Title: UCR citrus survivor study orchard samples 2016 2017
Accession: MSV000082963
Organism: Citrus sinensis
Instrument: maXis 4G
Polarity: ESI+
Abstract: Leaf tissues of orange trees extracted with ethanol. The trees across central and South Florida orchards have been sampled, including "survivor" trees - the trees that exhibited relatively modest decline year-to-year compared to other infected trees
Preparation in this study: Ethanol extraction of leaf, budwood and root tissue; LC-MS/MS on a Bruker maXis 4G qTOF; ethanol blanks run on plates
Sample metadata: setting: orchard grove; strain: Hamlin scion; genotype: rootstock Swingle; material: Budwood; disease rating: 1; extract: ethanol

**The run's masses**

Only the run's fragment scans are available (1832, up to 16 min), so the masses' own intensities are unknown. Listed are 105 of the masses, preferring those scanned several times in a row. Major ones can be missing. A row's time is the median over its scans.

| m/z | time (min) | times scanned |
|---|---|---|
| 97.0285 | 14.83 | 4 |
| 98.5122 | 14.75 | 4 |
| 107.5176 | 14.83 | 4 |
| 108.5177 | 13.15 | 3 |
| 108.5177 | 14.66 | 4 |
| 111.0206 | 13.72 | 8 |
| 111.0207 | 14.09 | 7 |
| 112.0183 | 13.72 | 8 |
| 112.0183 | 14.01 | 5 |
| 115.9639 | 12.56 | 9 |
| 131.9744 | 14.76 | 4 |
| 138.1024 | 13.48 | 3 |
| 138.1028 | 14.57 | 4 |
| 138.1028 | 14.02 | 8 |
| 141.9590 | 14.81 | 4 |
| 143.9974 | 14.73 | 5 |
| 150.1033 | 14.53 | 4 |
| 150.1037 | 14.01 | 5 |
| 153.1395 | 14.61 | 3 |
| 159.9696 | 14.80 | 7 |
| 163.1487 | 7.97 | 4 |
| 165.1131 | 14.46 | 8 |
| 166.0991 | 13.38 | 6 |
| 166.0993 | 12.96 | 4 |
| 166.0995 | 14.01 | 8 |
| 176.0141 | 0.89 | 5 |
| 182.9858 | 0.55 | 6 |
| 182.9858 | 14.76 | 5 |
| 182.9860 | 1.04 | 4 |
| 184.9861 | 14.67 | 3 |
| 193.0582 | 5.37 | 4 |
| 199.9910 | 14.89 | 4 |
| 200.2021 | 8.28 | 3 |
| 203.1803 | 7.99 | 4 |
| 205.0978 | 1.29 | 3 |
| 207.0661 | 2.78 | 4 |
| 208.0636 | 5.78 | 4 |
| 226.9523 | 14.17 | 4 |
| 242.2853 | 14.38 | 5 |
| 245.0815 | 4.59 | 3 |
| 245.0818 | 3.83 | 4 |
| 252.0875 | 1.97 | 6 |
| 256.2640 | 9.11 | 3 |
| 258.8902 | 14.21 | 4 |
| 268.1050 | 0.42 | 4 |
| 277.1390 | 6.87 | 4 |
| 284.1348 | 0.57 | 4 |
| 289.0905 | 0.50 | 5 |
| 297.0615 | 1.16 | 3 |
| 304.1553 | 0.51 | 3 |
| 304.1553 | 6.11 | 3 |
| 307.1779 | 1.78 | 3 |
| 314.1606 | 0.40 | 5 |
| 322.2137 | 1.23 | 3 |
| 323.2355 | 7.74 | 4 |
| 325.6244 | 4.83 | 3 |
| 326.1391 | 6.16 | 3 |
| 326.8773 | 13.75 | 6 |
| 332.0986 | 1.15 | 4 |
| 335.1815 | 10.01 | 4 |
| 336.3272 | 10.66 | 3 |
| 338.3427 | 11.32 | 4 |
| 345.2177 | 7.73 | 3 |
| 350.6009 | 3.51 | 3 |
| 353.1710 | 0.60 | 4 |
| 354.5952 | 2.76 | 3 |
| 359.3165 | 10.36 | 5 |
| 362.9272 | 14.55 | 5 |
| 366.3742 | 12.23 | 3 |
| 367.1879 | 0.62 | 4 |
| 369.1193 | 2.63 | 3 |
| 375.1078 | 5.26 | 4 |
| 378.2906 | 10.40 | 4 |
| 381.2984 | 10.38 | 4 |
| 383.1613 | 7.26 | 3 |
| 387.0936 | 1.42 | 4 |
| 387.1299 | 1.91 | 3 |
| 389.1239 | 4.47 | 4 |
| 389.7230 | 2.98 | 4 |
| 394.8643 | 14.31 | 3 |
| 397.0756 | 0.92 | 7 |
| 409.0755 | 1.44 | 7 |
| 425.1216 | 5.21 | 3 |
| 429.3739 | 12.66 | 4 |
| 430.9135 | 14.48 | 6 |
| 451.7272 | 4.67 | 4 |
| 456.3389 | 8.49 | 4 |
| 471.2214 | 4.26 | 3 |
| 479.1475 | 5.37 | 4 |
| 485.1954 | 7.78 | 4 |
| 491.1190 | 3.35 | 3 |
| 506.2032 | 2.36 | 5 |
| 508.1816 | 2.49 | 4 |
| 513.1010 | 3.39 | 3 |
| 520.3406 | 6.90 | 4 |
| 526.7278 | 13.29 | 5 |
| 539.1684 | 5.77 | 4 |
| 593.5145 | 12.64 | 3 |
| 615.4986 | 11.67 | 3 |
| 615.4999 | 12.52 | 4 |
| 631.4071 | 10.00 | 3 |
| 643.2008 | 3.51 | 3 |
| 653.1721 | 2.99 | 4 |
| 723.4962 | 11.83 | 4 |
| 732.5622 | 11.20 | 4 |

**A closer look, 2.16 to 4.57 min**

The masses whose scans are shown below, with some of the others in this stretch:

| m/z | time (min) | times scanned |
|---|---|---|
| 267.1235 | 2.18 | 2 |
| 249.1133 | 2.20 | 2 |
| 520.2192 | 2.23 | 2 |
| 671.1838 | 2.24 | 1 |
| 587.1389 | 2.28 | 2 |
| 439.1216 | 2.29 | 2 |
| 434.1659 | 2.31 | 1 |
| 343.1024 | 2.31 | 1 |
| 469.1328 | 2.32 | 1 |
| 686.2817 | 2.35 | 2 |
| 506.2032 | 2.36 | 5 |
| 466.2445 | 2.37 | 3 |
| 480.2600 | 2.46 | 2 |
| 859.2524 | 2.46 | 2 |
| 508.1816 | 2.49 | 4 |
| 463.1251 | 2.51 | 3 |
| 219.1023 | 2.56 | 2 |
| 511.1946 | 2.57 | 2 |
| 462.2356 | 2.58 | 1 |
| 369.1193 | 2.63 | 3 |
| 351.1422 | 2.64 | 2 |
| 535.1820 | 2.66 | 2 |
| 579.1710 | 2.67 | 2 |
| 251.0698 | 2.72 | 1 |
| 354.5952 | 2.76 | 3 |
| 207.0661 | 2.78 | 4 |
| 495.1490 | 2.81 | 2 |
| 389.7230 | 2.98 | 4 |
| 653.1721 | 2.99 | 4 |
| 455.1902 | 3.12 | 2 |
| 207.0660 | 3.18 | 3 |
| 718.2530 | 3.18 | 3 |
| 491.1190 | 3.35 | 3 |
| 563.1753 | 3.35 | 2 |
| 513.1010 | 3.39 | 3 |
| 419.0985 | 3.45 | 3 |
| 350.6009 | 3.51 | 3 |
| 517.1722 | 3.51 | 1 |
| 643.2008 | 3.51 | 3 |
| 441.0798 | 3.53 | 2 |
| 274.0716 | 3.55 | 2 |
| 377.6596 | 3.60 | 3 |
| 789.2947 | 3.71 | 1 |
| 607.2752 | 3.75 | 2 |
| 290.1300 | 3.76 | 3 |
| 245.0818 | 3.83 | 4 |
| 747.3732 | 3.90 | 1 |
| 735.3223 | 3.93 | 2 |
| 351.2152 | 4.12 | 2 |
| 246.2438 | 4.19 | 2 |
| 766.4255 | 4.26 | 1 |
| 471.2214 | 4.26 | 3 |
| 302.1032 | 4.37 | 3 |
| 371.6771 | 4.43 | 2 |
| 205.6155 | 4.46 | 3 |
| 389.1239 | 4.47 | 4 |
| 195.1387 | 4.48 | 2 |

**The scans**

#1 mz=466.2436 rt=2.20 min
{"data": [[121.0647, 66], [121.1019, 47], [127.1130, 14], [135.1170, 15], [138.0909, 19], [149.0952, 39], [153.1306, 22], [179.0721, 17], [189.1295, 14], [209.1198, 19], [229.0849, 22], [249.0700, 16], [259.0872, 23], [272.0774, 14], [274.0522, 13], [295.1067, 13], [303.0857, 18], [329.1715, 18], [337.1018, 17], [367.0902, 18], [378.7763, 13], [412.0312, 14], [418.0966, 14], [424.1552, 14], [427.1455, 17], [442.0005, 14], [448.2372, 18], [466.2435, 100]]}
Likely formula C24H35NO8 ([M+H]+, ion C24H36NO8+). This scan alone may not settle the call.
Assigned peaks:
- 121.0647: C8H9O+
- 121.1019: C9H13+
- 127.1130: C8H15O+
- 135.1170: C10H15+
- 138.0909: C8H12NO+
- 149.0952: C10H13O+
- 179.0721: C10H11O3+
- 189.1295: C13H17O+
- 229.0849: C14H13O3+
- 272.0774: C11H14NO7+
- 448.2372: C24H34NO7+ loss of H2O
- 466.2435: precursor

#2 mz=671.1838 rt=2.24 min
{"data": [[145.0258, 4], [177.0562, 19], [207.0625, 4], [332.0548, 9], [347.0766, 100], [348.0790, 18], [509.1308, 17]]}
Likely formula C29H34O18 ([M+H]+, ion C29H35O18+). Likely class: Flavonoids.
Assigned peaks:
- 177.0562: C10H9O3+
- 347.0766: C17H15O8+
- 509.1308: C23H25O13+
Structure candidates for C29H34O18 [M+H]+, most likely first:
- 8% COc1cc(-c2oc3cc(O)c(OC)c(O)c3c(=O)c2OC2OC(COC3OC(CO)C(O)C(O)C3O)C(O)C(O)C2O)ccc1O
- 3% Limocitrin 3-O-sophoroside, COc1cc(-c2oc3c(OC)c(O)cc(O)c3c(=O)c2OC2OC(CO)C(O)C(O)C2OC2OC(CO)C(O)C(O)C2O)ccc1O
- 3% COc1cc(-c2oc3c(OC)c(O)cc(O)c3c(=O)c2OC2OC(COC3OC(CO)C(O)C(O)C3O)C(O)C(O)C2O)ccc1O (in silico)
- 86% none of these

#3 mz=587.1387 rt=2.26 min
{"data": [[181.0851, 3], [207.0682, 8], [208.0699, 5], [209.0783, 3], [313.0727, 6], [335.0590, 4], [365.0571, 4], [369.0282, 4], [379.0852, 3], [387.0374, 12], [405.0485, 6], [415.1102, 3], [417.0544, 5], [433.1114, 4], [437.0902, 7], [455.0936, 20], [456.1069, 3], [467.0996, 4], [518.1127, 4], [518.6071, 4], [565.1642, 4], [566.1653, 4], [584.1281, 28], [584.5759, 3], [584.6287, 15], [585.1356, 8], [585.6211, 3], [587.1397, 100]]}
Likely formula C26H28O14 ([M+Na]+, ion C26H28NaO14+).

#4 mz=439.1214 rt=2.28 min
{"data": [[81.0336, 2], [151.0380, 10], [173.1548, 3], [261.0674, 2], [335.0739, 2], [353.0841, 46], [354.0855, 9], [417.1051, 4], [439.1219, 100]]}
Likely formula C18H24O11 ([M+Na]+, ion C18H24NaO11+). Likely class: Tannins. This scan alone may not settle the call.
Assigned peaks:
- 81.0336: C5H5O+
- 173.1548: C10H21O2+
- 335.0739: C14H16NaO8+
- 353.0841: C14H18NaO9+ loss of C4H6O2
- 439.1219: precursor
Structure candidates for C18H24O11 [M+Na]+, most likely first:
- 17% COc1cc(C(=O)OCC2OC(OC(C)(C)C(=O)O)C(O)C(O)C2O)ccc1O (in silico)
- 83% none of these

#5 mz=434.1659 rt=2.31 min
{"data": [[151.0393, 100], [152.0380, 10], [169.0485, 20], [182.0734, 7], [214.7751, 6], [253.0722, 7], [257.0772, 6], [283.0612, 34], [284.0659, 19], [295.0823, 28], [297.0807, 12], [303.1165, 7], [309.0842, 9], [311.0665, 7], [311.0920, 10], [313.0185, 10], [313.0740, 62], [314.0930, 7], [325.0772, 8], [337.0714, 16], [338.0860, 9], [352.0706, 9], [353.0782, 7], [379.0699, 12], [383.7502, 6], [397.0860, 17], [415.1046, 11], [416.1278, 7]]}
Elutes with scan 4, and the two masses fit one molecule, C18H24O11, as [M+Na]+ there and [M+NH4]+ here. So this ion is probably C18H28NO11+.

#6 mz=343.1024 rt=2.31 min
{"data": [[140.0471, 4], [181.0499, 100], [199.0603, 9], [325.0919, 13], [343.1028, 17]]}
[M+H-H2O]+ of C15H20O10; a weak lead is COc1cc(C(=O)OCC2OC(O)C(O)C(O)C2O)cc(OC)c1O or something close to it. Likely class: Tannins.
Assigned peaks:
- 181.0499: C9H9O4+
- 199.0603: C9H11O5+
- 325.0919: C15H17O8+ loss of H2O
- 343.1028: precursor

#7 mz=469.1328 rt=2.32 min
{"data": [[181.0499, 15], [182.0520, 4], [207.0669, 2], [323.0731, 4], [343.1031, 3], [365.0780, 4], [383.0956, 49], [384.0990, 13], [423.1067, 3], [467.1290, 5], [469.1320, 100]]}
Tentative composition C21H25O12+. This scan alone may not settle the call.
Assigned peaks:
- 181.0499: C9H9O4+
- 207.0669: C11H11O4+
- 343.1031: C15H19O9+
- 383.0956: C17H19O10+ loss of C4H6O2
Structure candidates for C21H24O12 [M+H]+, most likely first:
- 28% COc1cc(C(=O)OCC2OC(Oc3cc(O)cc(O)c3)C(O)C(O)C2O)cc(OC)c1O
- 7% COc1cc(C(=O)OCC2OC(Oc3ccc(O)cc3O)C(O)C(O)C2O)cc(OC)c1O
- 65% none of these

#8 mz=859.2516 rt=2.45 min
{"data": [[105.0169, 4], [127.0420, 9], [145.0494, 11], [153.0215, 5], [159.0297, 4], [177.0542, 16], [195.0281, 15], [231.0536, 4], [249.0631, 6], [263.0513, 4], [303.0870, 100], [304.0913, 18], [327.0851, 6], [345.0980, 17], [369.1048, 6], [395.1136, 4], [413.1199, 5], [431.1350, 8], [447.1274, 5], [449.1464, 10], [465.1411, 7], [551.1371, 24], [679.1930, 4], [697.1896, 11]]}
Likely formula C37H46O23 ([M+H]+, ion C37H47O23+). Likely class: Flavonoids.
Assigned peaks:
- 145.0494: C6H9O4+
- 159.0297: C6H7O5+
- 177.0542: C10H9O3+
- 195.0281: C9H7O5+
- 249.0631: C9H13O8+
- 303.0870: C16H15O6+
- 327.0851: C18H15O6+
- 345.0980: C18H17O7+
- 369.1048: C13H21O12+
- 395.1136: C22H19O7+
- 413.1199: C29H17O3+
- 431.1350: C22H23O9+
- 449.1464: C22H25O10+
- 465.1411: C22H25O11+
- 551.1371: C25H27O14+
- 697.1896: C27H37O21+

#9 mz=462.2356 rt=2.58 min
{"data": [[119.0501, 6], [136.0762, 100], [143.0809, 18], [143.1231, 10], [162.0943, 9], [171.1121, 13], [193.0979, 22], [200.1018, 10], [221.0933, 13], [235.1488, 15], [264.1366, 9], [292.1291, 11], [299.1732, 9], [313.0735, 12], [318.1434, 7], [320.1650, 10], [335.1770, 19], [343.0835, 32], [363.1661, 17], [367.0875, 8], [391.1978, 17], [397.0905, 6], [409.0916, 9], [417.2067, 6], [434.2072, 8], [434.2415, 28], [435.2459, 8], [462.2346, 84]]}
Likely formula C22H31N5O6 ([M+H]+, ion C22H32N5O6+). Likely class: Carboxylic acids and derivatives.
Assigned peaks:
- 119.0501: C8H7O+
- 136.0762: C8H10NO+
- 193.0979: C10H13N2O2+
- 200.1018: C8H14N3O3+
- 221.0933: C11H13N2O3+
- 235.1488: C18H19+
- 292.1291: C14H18N3O4+
- 299.1732: C13H23N4O4+
- 335.1770: C21H23N2O2+
- 363.1661: C17H23N4O5+ loss of C5H9NO
- 391.1978: C19H27N4O5+ loss of C3H5NO
- 434.2072: C20H28N5O6+ loss of C2H4
- 434.2415: C21H32N5O5+ loss of CO
- 462.2346: precursor

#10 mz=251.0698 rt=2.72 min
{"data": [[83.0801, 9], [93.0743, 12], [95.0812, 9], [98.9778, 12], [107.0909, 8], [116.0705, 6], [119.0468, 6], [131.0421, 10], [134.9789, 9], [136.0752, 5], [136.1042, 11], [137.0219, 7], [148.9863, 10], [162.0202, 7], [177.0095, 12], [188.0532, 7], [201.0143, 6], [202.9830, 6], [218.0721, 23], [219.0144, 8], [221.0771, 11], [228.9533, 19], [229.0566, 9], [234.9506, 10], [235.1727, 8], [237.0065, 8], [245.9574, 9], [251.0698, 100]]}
Tentative composition C14H12NaO3+. This ion alone may not settle the call.

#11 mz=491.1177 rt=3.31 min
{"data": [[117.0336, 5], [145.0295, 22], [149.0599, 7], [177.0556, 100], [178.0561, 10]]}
Ion formula C23H23O12+; adduct and structure open. Likely class: Cinnamic acids and derivatives.
Assigned peaks:
- 117.0336: C8H5O+
- 145.0295: C9H5O2+
- 149.0599: C9H9O2+
- 177.0556: C10H9O3+

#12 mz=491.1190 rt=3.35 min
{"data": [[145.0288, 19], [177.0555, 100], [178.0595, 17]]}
Ion formula C23H23O12+; adduct and structure open. Likely class: Cinnamic acids and derivatives.
Assigned peaks:
- 145.0288: C9H5O2+
- 177.0555: C10H9O3+

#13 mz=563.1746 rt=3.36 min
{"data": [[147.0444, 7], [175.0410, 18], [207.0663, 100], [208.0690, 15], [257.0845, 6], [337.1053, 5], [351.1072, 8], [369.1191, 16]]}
Likely formula C27H30O13 ([M+H]+, ion C27H31O13+).
Assigned peaks:
- 147.0444: C9H7O2+
- 175.0410: C10H7O3+
- 207.0663: C11H11O4+
- 337.1053: C20H17O5+
- 351.1072: C17H19O8+
- 369.1191: C17H21O9+

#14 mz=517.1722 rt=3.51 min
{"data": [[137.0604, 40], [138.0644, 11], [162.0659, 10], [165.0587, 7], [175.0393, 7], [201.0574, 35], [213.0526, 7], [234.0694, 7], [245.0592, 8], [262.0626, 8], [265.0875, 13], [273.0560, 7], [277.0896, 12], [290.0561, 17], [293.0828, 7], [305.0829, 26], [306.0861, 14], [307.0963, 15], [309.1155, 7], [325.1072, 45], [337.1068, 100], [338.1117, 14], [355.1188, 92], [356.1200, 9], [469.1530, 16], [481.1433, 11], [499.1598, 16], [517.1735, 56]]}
Ion formula C26H29O11+; adduct and structure open.
Assigned peaks:
- 137.0604: C8H9O2+
- 175.0393: C10H7O3+
- 245.0592: C17H9O2+
- 265.0875: C17H13O3+
- 293.0828: C18H13O4+
- 305.0829: C19H13O4+
- 307.0963: C19H15O4+
- 309.1155: C19H17O4+
- 325.1072: C19H17O5+
- 337.1068: C20H17O5+
- 355.1188: C20H19O6+
- 469.1530: C25H25O9+ loss of CH4O2
- 499.1598: C26H27O10+ loss of H2O
- 517.1735: precursor

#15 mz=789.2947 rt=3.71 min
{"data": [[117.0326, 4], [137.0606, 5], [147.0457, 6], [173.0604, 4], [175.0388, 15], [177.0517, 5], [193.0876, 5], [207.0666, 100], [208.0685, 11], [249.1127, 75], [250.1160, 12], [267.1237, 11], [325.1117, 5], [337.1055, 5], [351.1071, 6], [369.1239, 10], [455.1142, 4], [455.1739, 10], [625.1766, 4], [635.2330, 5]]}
Likely formula C39H48O17 ([M+H]+, ion C39H49O17+). Likely class: Lignan glycosides.
Assigned peaks:
- 117.0326: C8H5O+
- 137.0606: C8H9O2+
- 147.0457: C9H7O2+
- 173.0604: C11H9O2+
- 175.0388: C10H7O3+
- 193.0876: C11H13O3+
- 207.0666: C11H11O4+
- 249.1127: C14H17O4+
- 267.1237: C14H19O5+
- 325.1117: C12H21O10+
- 337.1055: C20H17O5+
- 351.1071: C17H19O8+
- 625.1766: C28H33O16+
- 635.2330: C31H39O14+
Structure candidates for C39H48O17 [M+H]+, most likely first:
- 48% COc1cc(C=CC(=O)OCC2OC(OCC3C(CO)Cc4cc(OC)c(O)c(OC)c4C3c3cc(OC)c(O)c(OC)c3)C(O)C(O)C2O)cc(OC)c1O
- 6% COc1cc(C=CC(=O)OCC2OC(OCC3C(Cc4cc(OC)c(O)c(OC)c4)COC3c3cc(OC)c(O)c(OC)c3)C(O)C(O)C2O)cc(OC)c1O
- 6% COc1cc(C=CC(=O)OCC2OC(OCC3C(OC)Cc4cc(OC)c(O)c(OC)c4C3c3cc(OC)c(O)c(OC)c3)C(O)C(O)C2O)cc(OC)c1O
- 40% none of these

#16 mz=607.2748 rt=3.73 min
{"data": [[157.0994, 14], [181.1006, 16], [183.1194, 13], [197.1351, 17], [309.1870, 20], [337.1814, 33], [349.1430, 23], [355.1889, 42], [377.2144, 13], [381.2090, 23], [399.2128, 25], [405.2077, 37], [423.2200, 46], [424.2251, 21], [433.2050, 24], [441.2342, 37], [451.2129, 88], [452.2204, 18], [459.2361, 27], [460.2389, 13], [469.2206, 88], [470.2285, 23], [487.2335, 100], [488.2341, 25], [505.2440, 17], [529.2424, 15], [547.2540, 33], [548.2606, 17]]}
Likely formula C31H42O12 ([M+H]+, ion C31H43O12+).
Assigned peaks:
- 181.1006: C14H13+
- 309.1870: C21H25O2+
- 337.1814: C22H25O3+
- 355.1889: C22H27O4+
- 377.2144: C25H29O3+
- 381.2090: C24H29O4+
- 433.2050: C20H33O10+
- 441.2342: C19H37O11+
- 459.2361: C26H35O7+
- 469.2206: C27H33O7+
- 487.2335: C27H35O8+
- 505.2440: C27H37O9+
- 529.2424: C29H37O9+ loss of C2H6O3
- 547.2540: C29H39O10+ loss of C2H4O2

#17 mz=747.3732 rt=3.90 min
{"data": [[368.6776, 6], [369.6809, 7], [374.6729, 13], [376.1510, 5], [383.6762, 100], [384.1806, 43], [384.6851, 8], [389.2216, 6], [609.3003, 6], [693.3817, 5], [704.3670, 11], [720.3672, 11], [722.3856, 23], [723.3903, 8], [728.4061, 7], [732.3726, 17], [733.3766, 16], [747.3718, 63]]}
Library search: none. No confident formula. Mass differences fit HCN to 720.3672, HNCO to 704.3670.

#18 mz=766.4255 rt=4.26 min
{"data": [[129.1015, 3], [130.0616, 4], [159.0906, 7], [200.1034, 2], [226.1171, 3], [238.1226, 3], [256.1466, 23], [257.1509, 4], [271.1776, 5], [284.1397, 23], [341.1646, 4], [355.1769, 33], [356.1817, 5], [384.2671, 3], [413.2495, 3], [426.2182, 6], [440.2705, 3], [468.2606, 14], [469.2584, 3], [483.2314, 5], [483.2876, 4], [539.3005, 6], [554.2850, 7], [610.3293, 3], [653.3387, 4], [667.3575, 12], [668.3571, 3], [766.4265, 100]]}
Likely formula C38H55N9O8 ([M+H]+, ion C38H56N9O8+). Likely class: Carboxylic acids and derivatives.
Assigned peaks:
- 130.0616: C4H8N3O2+
- 200.1034: C8H14N3O3+
- 238.1226: C16H16NO+
- 271.1776: C12H23N4O3+
- 653.3387: C32H45N8O7+
- 667.3575: C33H47N8O7+ loss of C5H9NO
- 766.4265: precursor

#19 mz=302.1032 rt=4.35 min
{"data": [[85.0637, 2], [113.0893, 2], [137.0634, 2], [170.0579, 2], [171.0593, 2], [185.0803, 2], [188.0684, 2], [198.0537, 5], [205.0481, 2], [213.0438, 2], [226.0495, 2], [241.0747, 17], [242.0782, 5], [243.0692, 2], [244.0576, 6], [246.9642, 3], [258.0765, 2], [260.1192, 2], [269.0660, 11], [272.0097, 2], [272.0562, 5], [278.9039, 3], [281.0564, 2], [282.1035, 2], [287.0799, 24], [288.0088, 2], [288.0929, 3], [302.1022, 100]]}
Ion formula C16H16NO5+; adduct and structure open.
Assigned peaks:
- 85.0637: C5H9O+
- 226.0495: C13H8NO3+ loss of C3H8O2
- 258.0765: C14H12NO4+ loss of C2H4O
- 272.0562: C14H10NO5+ loss of C2H6
- 302.1022: precursor

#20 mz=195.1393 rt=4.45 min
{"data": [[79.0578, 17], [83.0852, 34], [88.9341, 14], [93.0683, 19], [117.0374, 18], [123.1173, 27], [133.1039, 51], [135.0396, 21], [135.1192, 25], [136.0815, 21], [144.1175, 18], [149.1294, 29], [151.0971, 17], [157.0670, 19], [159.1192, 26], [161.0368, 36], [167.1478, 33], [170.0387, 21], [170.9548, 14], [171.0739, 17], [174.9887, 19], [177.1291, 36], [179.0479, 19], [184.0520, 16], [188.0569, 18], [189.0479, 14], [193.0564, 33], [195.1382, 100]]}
Tentative composition C12H19O2+. This scan alone may not settle the call.

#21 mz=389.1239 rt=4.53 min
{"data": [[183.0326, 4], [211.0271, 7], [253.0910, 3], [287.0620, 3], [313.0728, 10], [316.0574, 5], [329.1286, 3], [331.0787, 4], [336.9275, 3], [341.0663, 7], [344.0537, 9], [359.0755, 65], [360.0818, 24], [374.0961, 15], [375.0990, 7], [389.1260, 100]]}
Likely formula C20H20O8 ([M+H]+, ion C20H21O8+). Likely class: Flavonoids.
Assigned peaks:
- 313.0728: C17H13O6+ loss of C3H8O2
- 341.0663: C18H13O7+
- 359.0755: C18H15O8+ loss of C2H6
- 389.1260: precursor

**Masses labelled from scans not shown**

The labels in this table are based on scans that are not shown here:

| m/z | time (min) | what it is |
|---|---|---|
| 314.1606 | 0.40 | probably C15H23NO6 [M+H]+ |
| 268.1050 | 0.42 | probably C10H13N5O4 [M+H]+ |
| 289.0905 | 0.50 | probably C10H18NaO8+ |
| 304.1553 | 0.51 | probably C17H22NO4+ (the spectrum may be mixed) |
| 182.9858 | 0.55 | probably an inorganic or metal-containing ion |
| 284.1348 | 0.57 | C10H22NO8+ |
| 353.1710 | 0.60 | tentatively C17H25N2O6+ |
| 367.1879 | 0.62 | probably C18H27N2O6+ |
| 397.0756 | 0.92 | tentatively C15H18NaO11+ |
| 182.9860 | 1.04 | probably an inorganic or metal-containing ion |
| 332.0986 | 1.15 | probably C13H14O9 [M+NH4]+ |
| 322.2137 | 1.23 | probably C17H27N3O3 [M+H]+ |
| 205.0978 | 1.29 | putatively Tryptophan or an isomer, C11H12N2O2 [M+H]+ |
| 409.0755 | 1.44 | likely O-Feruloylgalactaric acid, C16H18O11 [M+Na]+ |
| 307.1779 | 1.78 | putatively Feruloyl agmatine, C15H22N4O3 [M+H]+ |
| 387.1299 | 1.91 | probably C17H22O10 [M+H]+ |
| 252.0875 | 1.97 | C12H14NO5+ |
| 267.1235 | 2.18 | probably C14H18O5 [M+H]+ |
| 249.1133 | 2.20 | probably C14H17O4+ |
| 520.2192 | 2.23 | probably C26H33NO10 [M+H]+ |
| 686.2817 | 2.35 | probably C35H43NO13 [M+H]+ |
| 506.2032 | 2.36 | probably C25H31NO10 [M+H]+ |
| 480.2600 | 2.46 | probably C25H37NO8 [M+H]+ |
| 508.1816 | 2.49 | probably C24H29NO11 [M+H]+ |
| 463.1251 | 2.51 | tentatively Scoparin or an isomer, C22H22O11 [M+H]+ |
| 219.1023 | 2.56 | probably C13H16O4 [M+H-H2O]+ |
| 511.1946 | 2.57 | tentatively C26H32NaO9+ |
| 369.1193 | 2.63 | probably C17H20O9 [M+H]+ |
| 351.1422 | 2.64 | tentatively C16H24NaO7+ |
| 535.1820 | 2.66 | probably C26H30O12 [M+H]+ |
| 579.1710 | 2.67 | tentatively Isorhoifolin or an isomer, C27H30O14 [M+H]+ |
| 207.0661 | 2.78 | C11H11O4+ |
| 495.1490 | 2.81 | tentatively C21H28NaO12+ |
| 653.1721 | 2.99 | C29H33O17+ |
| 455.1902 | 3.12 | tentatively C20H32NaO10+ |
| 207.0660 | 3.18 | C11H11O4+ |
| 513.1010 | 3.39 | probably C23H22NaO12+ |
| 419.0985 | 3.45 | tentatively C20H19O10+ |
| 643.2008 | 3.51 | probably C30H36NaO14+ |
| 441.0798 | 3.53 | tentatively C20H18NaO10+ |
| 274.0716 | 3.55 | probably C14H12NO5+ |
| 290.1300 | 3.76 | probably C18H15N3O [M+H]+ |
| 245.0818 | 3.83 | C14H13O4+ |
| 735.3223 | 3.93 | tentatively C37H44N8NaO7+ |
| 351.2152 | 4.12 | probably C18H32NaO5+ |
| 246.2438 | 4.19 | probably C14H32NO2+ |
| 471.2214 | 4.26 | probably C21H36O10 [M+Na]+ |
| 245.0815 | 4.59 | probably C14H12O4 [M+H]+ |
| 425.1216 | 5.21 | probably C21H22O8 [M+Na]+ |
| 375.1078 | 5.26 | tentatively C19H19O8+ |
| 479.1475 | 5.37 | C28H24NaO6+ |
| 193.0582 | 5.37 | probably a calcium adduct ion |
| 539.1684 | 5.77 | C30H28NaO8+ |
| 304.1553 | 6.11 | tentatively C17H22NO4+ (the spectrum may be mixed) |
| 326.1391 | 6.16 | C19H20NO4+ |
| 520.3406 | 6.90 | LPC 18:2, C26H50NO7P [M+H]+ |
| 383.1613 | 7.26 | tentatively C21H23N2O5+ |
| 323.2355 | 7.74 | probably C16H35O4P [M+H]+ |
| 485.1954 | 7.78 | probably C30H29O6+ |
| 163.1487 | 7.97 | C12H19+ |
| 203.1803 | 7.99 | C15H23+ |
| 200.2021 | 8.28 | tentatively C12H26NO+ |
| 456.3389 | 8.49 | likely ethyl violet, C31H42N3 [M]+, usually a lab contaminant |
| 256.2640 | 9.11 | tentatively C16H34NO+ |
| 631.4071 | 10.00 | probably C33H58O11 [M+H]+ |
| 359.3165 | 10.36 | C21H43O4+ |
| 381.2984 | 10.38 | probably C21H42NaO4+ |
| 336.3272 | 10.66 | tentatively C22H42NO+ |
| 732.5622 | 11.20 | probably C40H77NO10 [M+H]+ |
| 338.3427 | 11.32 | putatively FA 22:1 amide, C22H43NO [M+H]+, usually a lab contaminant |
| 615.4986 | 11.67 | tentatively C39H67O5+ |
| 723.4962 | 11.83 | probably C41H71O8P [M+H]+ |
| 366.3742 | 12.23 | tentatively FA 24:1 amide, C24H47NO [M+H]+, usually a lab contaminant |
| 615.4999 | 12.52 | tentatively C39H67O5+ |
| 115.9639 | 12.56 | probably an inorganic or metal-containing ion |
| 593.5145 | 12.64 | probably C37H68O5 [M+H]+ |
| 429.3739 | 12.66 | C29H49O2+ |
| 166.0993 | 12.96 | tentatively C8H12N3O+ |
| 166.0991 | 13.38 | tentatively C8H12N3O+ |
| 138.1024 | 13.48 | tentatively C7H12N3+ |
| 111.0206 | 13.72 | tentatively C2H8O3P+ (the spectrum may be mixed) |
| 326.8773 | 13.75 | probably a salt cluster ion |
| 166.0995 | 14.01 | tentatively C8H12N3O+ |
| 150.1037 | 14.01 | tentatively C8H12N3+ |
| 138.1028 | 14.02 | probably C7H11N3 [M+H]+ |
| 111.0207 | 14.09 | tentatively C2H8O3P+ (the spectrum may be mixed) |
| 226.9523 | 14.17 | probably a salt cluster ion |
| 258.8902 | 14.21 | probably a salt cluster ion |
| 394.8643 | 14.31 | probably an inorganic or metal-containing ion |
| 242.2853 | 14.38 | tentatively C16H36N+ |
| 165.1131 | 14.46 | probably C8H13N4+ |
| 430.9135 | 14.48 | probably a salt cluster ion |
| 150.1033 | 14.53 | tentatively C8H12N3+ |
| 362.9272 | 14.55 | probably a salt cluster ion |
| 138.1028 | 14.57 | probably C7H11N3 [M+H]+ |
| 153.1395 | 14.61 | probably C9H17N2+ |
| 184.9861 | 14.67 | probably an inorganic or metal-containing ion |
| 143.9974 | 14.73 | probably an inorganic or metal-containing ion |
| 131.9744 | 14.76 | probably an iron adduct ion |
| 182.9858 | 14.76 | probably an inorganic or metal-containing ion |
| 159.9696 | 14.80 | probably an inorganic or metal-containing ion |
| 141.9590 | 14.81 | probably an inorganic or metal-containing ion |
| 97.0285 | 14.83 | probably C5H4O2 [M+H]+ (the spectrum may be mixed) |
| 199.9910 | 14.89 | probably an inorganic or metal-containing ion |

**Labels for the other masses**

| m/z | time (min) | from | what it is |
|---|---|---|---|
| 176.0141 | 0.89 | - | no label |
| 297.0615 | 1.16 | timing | probably [M+H-H2O]+ of the molecule that gives 332.0986 (C13H14O9) |
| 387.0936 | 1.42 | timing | probably [M+H]+ of the molecule that gives 409.0755 (likely O-Feruloylgalactaric acid) |
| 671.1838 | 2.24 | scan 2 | probably C29H34O18 [M+H]+ |
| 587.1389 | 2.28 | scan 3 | probably C26H28O14 [M+Na]+ |
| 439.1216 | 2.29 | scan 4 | probably C18H24O11 [M+Na]+ |
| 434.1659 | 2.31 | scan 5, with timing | probably [M+NH4]+ of the molecule that gives 439.1216 (C18H24O11) |
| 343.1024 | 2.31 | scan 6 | tentatively COc1cc(C(=O)OCC2OC(O)C(O)C(O)C2O)cc(OC)c1O or an isomer, C15H20O10 [M+H-H2O]+ |
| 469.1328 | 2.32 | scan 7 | tentatively C21H25O12+ |
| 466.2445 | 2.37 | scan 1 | probably C24H35NO8 [M+H]+ |
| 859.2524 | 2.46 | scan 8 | probably C37H46O23 [M+H]+ |
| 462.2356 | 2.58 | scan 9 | probably C22H31N5O6 [M+H]+ |
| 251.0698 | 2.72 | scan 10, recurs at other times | tentatively C14H12NaO3+ (perhaps background, or a peak's tail) |
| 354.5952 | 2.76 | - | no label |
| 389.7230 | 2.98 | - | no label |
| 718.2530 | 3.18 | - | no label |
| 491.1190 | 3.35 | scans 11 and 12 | C23H23O12+ |
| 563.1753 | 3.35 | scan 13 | probably C27H30O13 [M+H]+ |
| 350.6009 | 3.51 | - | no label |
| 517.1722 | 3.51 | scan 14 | C26H29O11+ |
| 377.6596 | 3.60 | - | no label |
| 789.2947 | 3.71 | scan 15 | probably C39H48O17 [M+H]+ |
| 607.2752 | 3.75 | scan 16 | probably C31H42O12 [M+H]+ |
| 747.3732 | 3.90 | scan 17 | no label |
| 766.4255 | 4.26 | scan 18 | probably C38H55N9O8 [M+H]+ |
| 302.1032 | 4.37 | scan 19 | C16H16NO5+ |
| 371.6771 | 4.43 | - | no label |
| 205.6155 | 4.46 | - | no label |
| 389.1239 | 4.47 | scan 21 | probably C20H20O8 [M+H]+ |
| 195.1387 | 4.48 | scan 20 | tentatively C12H19O2+ |
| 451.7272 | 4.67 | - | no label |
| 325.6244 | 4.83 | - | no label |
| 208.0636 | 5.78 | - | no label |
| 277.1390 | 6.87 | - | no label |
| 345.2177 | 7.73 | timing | probably [M+Na]+ of the molecule that gives 323.2355 (C16H35O4P) |
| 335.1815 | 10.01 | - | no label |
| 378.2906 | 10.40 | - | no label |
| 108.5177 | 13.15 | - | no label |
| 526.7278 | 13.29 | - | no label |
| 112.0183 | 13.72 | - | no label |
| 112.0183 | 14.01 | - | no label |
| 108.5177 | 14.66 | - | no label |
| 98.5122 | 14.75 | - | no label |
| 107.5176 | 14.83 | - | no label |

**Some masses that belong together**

- At 1.15 min, 2 masses probably come from one molecule, C13H14O9: 332.0986 [M+NH4]+ and 297.0615 [M+H-H2O]+.
- At 1.44 min, 2 masses probably come from one molecule, likely O-Feruloylgalactaric acid (C16H18O11): 409.0755 [M+Na]+ and 387.0936 [M+H]+.
- At 2.29 min, 2 masses probably come from one molecule, C18H24O11: 439.1216 [M+Na]+ and 434.1659 [M+NH4]+.
- At 7.74 min, 2 masses probably come from one molecule, C16H35O4P: 323.2355 [M+H]+ and 345.2177 [M+Na]+.